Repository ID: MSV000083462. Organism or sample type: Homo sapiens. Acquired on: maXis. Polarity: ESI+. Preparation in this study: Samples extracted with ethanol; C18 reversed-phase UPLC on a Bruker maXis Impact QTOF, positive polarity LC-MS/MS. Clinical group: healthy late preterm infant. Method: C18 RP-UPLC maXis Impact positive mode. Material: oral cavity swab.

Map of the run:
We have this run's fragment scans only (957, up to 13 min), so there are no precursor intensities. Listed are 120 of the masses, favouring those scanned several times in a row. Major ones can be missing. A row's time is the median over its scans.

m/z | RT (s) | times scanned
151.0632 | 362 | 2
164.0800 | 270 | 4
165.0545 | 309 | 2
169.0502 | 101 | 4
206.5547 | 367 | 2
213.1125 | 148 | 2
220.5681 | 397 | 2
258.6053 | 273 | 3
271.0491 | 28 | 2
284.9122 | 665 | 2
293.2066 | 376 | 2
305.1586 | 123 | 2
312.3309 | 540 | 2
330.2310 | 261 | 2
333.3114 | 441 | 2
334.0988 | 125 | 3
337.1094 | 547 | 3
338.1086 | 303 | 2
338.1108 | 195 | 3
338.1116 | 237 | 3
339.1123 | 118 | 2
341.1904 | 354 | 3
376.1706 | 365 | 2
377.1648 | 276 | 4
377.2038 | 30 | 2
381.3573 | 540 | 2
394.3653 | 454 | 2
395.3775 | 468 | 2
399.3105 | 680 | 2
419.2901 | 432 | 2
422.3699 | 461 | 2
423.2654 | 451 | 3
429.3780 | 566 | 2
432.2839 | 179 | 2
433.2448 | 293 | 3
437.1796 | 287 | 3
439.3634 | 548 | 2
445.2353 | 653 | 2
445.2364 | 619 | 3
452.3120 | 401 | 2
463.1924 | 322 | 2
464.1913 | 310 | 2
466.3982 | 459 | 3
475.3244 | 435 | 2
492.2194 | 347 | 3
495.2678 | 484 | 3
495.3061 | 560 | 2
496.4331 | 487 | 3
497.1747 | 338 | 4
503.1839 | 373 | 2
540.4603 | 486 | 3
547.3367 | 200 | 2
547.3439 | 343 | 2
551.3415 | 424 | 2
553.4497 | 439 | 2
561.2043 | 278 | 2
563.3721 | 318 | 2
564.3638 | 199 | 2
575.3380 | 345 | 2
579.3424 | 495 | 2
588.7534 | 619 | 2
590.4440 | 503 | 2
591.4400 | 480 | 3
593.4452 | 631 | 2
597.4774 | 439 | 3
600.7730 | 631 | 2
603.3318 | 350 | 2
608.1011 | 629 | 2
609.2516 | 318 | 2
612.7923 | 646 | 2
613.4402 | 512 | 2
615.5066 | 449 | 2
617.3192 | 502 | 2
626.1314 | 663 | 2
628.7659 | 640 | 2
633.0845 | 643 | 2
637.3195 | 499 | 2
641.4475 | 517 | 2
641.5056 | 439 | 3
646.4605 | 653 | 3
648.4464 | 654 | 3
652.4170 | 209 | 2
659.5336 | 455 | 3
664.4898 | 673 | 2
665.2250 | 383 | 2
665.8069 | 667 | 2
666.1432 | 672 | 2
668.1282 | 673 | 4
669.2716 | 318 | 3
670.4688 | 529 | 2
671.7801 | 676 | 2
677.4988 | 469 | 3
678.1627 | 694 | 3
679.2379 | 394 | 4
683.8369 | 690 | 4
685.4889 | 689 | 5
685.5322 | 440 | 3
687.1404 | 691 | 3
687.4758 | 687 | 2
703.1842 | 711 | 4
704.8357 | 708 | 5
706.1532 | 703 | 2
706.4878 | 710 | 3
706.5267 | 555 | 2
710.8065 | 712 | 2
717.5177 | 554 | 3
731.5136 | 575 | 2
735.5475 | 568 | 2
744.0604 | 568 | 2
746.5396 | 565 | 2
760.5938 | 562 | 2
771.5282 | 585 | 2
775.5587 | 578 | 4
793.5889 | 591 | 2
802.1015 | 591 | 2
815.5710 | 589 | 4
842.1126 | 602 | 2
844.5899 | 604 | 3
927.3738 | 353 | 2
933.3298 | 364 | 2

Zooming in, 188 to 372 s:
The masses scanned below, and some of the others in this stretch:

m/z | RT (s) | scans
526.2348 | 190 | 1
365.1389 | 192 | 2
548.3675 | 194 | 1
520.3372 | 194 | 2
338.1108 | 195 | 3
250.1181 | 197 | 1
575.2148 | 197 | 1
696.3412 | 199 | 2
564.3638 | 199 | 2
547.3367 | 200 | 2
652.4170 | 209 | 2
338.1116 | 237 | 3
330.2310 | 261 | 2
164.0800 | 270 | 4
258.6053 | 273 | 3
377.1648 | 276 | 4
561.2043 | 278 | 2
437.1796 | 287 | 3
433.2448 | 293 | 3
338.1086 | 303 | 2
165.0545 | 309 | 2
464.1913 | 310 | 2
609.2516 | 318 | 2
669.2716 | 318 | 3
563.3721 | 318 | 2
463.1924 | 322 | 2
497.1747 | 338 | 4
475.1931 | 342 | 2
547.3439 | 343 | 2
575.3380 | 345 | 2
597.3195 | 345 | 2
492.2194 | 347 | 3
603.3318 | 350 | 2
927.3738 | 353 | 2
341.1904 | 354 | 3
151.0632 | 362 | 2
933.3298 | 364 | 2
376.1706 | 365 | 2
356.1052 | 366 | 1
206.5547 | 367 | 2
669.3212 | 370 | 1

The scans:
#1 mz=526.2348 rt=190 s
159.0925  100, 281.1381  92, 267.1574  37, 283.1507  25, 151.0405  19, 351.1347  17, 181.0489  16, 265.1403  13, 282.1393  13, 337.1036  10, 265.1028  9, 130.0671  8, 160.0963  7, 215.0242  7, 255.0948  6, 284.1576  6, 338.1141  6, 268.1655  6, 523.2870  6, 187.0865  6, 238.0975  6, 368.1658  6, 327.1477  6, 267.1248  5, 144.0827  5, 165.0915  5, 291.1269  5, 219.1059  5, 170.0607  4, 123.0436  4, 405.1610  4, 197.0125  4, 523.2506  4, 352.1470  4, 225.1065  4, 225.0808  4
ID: Likely formula C26H31N5O7 ([M+H]+, ion C26H32N5O7+). (p = 0.75).
Peaks:
- 130.0671 = C9H8N+
- 144.0827 = C10H10N+
- 151.0405 = C8H7O3+
- 159.0925 = C10H11N2+
- 165.0915 = C10H13O2+
- 170.0607 = C11H8NO+
- 187.0865 = C11H11N2O+
- 238.0975 = C14H12N3O+
- 265.1403 = C10H21N2O6+
- 284.1576 = C8H22N5O6+
- 337.1036 = C15H17N2O7+

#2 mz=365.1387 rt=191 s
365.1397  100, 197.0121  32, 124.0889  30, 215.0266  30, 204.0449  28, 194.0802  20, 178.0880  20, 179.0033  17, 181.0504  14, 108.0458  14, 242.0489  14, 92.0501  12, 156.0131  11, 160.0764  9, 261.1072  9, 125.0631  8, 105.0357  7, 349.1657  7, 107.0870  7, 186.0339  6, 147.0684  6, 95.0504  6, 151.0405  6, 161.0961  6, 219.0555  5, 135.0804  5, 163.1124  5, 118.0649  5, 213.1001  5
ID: Tentative composition C20H22NaO5+. A better scan would help confirm this. Much of the strong signal is not assigned to this ion.

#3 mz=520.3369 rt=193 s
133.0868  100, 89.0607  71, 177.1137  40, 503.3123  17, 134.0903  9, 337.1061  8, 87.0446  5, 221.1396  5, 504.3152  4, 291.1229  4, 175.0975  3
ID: Likely undecaethylene glycol, OCCOCCOCCOCCOCCOCCOCCOCCOCCOCCOCCO (C22H46O12, [M+NH4]+). (p = 0.84). Likely class: Organooxygen compounds.
Candidates for C22H46O12 [M+NH4]+, with the chance of each:
- undecaethylene glycol, OCCOCCOCCOCCOCCOCCOCCOCCOCCOCCOCCO 84%
- not listed 16%
Peaks:
- 87.0446 = C4H7O2+
- 89.0607 = C4H9O2+ from *CCOCCO
- 133.0868 = C6H13O3+ from *CCOCCOCCO
- 177.1137 = C8H17O4+ from *CCOCCOCCOCCO
- 221.1396 = C10H21O5+ from *CCOCCOCCOCCOCCO
- 503.3123 = C22H47O12+ (loss of NH3)

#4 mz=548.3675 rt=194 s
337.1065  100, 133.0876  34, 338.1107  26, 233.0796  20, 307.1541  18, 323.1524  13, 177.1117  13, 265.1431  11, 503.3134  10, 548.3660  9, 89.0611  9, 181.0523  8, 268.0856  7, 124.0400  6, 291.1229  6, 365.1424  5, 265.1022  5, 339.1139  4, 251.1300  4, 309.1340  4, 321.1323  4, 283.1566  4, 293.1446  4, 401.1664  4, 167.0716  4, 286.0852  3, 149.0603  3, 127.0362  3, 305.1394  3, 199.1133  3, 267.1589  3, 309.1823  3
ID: Composition C24H54NO12+; not identified further. A better scan would help confirm this. Much of the strong signal is not assigned to this ion.

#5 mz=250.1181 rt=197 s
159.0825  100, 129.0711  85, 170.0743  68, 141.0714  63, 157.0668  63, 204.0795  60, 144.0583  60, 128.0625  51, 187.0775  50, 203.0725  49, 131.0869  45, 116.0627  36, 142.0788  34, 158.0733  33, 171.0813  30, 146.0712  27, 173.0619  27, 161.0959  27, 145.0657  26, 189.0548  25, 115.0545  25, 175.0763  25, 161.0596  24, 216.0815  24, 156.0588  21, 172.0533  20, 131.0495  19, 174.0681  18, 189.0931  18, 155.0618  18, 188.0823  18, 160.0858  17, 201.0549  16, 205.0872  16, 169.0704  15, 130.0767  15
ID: Tentative composition C14H17O4+. What was isolated is the M+1 isotope of that ion. (p = 0.87)

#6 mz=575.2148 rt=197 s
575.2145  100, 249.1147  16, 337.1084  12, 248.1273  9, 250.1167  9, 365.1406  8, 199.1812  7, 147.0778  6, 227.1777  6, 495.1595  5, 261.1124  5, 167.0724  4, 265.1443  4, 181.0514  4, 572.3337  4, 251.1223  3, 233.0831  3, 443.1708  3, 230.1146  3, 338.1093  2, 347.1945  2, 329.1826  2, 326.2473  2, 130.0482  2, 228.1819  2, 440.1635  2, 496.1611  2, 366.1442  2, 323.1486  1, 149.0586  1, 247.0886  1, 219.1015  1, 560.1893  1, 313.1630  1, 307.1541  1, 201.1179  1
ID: Likely Lyoniside, COc1cc(C2c3c(cc(OC)c(O)c3OC)CC(CO)C2COC2OCC(O)C(O)C2O)cc(OC)c1O or a close isomer (C27H36O12, [M+Na]+). A better scan would help confirm this. (p = 0.82).
Candidates for C27H36O12 [M+Na]+, with the chance of each:
- Lyoniside, COc1cc(C2c3c(cc(OC)c(O)c3OC)CC(CO)C2COC2OCC(O)C(O)C2O)cc(OC)c1O 35%
- not listed 65%
Peaks:
- 147.0778 = C8H12NaO+
- 167.0724 = C9H11O3+
- 181.0514 = C9H9O4+
- 233.0831 = C13H13O4+
- 249.1147 = C14H17O4+
- 329.1826 = C13H29O9+
- 575.2145 = C27H36NaO12+ (precursor)

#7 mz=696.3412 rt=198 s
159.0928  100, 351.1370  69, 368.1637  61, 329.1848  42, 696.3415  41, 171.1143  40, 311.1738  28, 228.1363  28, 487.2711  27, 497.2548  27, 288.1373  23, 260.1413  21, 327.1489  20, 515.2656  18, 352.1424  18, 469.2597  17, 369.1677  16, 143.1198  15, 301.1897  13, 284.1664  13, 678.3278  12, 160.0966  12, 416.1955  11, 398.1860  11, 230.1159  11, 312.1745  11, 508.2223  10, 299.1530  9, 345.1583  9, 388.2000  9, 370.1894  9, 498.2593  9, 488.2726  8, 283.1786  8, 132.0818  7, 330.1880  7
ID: [M+H]+ of C34H45N7O9; a weak lead is CC(NC(=O)C(N)C(C)C)C(=O)NCC(=O)NC(C(=O)NC(Cc1c[nH]c2ccccc12)C(=O)NC(Cc1ccc(O)cc1)C(=O)O)C(C)O or something close to it. (p = 0.52). Likely class: Polypeptides.
Candidates for C34H45N7O9 [M+H]+, with the chance of each:
- CC(NC(=O)C(N)C(C)C)C(=O)NCC(=O)NC(C(=O)NC(Cc1c[nH]c2ccccc12)C(=O)NC(Cc1ccc(O)cc1)C(=O)O)C(C)O 41%
- not listed 59%
Peaks:
- 132.0818 = C9H10N+
- 143.1198 = C7H15N2O+
- 159.0928 = C10H11N2+
- 171.1143 = C8H15N2O2+
- 228.1363 = C10H18N3O3+
- 678.3278 = C34H44N7O8+ (loss of H2O)
- 696.3415 = C34H46N7O9+ (precursor)

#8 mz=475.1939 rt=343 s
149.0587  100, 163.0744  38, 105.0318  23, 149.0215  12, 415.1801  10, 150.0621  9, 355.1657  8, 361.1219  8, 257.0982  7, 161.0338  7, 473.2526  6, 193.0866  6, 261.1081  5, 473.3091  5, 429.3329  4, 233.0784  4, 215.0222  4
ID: Tentative composition C25H31O9+. This ion alone may not settle the call. (p = 0.67).
Peaks:
- 149.0587 = C9H9O2+
- 163.0744 = C10H11O2+
- 193.0866 = C11H13O3+
- 257.0982 = C19H13O+
- 415.1801 = C23H27O7+ (loss of C2H4O2)

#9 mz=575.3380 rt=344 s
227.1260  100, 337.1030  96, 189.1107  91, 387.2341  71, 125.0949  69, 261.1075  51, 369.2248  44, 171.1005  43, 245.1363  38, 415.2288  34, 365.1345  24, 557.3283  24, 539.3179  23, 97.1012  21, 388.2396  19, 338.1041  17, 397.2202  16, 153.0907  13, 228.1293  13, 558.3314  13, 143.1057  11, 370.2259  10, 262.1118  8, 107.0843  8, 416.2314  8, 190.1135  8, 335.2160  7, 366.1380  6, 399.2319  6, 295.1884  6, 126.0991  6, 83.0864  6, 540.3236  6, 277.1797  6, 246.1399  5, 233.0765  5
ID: Tentative composition C29H51O11+.
Peaks:
- 83.0864 = C6H11+
- 97.1012 = C7H13+
- 107.0843 = C8H11+
- 125.0949 = C8H13O+
- 143.1057 = C8H15O2+
- 153.0907 = C9H13O2+
- 171.1005 = C9H15O3+
- 189.1107 = C9H17O4+
- 227.1260 = C12H19O4+
- 245.1363 = C12H21O5+
- 277.1797 = C17H25O3+
- 295.1884 = C17H27O4+
- 369.2248 = C20H33O6+
- 397.2202 = C21H33O7+
- 539.3179 = C29H47O9+ (loss of 2 H2O)
- 557.3283 = C29H49O10+ (loss of H2O)

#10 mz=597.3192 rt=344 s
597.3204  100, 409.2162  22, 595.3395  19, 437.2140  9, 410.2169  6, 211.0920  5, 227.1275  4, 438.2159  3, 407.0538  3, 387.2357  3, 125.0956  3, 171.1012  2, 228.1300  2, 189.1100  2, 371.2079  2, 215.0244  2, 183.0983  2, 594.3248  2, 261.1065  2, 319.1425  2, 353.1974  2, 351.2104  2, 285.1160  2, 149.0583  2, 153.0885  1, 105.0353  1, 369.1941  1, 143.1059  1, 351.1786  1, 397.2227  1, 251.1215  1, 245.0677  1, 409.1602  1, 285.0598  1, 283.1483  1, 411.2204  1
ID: Tentative composition C29H50NaO11+. This ion alone may not settle the call.

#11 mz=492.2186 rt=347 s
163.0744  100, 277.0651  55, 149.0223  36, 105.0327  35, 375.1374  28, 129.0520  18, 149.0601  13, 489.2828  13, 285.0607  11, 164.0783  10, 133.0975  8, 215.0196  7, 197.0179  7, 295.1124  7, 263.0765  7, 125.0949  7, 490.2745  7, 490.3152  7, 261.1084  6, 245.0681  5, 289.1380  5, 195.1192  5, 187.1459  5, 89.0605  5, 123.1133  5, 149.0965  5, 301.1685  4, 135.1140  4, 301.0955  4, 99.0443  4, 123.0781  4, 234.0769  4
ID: Tentative composition C25H34NO9+. This ion alone may not settle the call. (p = 0.51).
Peaks:
- 89.0605 = C4H9O2+
- 99.0443 = C5H7O2+
- 105.0327 = C7H5O+
- 125.0949 = C8H13O+
- 149.0223 = C8H5O3+
- 149.0601 = C9H9O2+
- 149.0965 = C10H13O+
- 163.0744 = C10H11O2+
- 195.1192 = C15H15+
- 215.0196 = C8H7O7+
- 245.0681 = C10H13O7+
- 263.0765 = C10H15O8+
- 285.0607 = C12H13O8+

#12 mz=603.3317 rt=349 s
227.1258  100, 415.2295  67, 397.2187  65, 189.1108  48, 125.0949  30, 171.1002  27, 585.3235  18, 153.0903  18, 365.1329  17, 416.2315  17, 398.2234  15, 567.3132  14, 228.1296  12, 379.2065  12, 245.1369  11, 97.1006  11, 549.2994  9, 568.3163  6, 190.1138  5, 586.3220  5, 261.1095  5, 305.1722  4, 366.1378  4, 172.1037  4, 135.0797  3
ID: Tentative composition C30H49O12+. What was isolated is the M+2 isotope of that ion.

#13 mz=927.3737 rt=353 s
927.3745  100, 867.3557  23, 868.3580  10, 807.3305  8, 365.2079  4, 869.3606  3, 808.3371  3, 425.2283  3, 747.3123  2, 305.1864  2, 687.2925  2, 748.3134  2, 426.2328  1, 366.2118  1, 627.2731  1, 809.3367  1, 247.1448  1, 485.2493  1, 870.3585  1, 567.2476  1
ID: Losses from the precursor: C2H4O2 to 867.3557, C6H12O6 to 747.3123. No formula scored well. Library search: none.

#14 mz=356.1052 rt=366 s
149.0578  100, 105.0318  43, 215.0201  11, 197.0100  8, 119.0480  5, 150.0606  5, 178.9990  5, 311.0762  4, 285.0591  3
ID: Candidate ion formulas, none certain: C12H19N3NaO8+ 0.09. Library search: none.

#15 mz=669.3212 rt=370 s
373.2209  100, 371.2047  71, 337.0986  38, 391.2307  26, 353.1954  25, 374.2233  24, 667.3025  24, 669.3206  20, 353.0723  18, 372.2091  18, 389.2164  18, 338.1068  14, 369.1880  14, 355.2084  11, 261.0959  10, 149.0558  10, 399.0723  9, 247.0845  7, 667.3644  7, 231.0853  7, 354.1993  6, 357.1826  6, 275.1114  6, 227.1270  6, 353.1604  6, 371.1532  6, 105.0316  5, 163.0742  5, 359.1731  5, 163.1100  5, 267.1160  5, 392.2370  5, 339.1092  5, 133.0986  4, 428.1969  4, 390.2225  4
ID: Candidate ion formulas, none certain: C37H50O9P+ 0.27. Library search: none.

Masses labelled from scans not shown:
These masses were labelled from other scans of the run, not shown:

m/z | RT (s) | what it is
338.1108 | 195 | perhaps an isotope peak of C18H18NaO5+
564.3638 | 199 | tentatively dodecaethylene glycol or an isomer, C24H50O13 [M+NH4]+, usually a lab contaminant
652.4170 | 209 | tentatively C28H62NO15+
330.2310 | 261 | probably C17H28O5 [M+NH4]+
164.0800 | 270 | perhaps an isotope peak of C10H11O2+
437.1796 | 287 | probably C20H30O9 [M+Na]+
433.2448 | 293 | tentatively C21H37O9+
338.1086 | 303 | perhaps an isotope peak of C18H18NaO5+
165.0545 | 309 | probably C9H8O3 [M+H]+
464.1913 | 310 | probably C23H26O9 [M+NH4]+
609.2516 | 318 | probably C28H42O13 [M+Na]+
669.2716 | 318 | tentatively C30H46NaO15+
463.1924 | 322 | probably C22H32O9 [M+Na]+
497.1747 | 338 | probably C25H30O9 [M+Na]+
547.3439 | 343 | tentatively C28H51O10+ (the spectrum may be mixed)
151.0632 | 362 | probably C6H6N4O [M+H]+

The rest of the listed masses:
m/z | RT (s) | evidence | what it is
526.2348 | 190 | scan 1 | probably C26H31N5O7 [M+H]+
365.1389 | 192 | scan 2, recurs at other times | tentatively C20H22NaO5+ (the spectrum may be mixed) (perhaps background, or a peak's tail)
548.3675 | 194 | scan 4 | probably C24H54NO12+ (the spectrum may be mixed)
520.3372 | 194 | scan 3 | likely undecaethylene glycol, C22H46O12 [M+NH4]+, usually a lab contaminant
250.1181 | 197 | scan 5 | perhaps an isotope peak of C14H17O4+
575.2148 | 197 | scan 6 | likely Lyoniside or an isomer, C27H36O12 [M+Na]+
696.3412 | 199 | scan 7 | tentatively CC(NC(=O)C(N)C(C)C)C(=O)NCC(=O)NC(C(=O)NC(Cc1c[nH]c2ccccc12)C(=O)NC(Cc1ccc(O)cc1)C(=O)O)C(C)O or an isomer, C34H45N7O9 [M+H]+
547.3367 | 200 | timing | probably [M+H]+ of the molecule that gives 564.3638 (tentatively dodecaethylene glycol or an isomer), usually a lab contaminant
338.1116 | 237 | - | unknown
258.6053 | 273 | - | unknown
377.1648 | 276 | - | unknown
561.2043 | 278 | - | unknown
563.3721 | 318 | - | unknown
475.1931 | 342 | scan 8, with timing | probably [M+H]+ of the molecule that gives 497.1747 (C25H30O9)
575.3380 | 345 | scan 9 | tentatively C29H51O11+
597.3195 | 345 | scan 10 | tentatively C29H50NaO11+
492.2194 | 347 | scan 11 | tentatively C25H34NO9+
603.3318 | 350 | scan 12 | perhaps an isotope peak of C30H49O12+
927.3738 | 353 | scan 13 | unknown
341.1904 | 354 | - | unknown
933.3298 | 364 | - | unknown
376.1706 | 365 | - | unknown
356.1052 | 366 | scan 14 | unknown
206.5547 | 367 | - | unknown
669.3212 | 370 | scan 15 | unknown

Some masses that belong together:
- At 199 s, 2 masses probably come from one molecule, tentatively dodecaethylene glycol or an isomer (C24H50O13), usually a lab contaminant: 564.3638 [M+NH4]+ and 547.3367 [M+H]+.
- At 338 s, 2 masses probably come from one molecule, C25H30O9: 497.1747 [M+Na]+ and 475.1931 [M+H]+.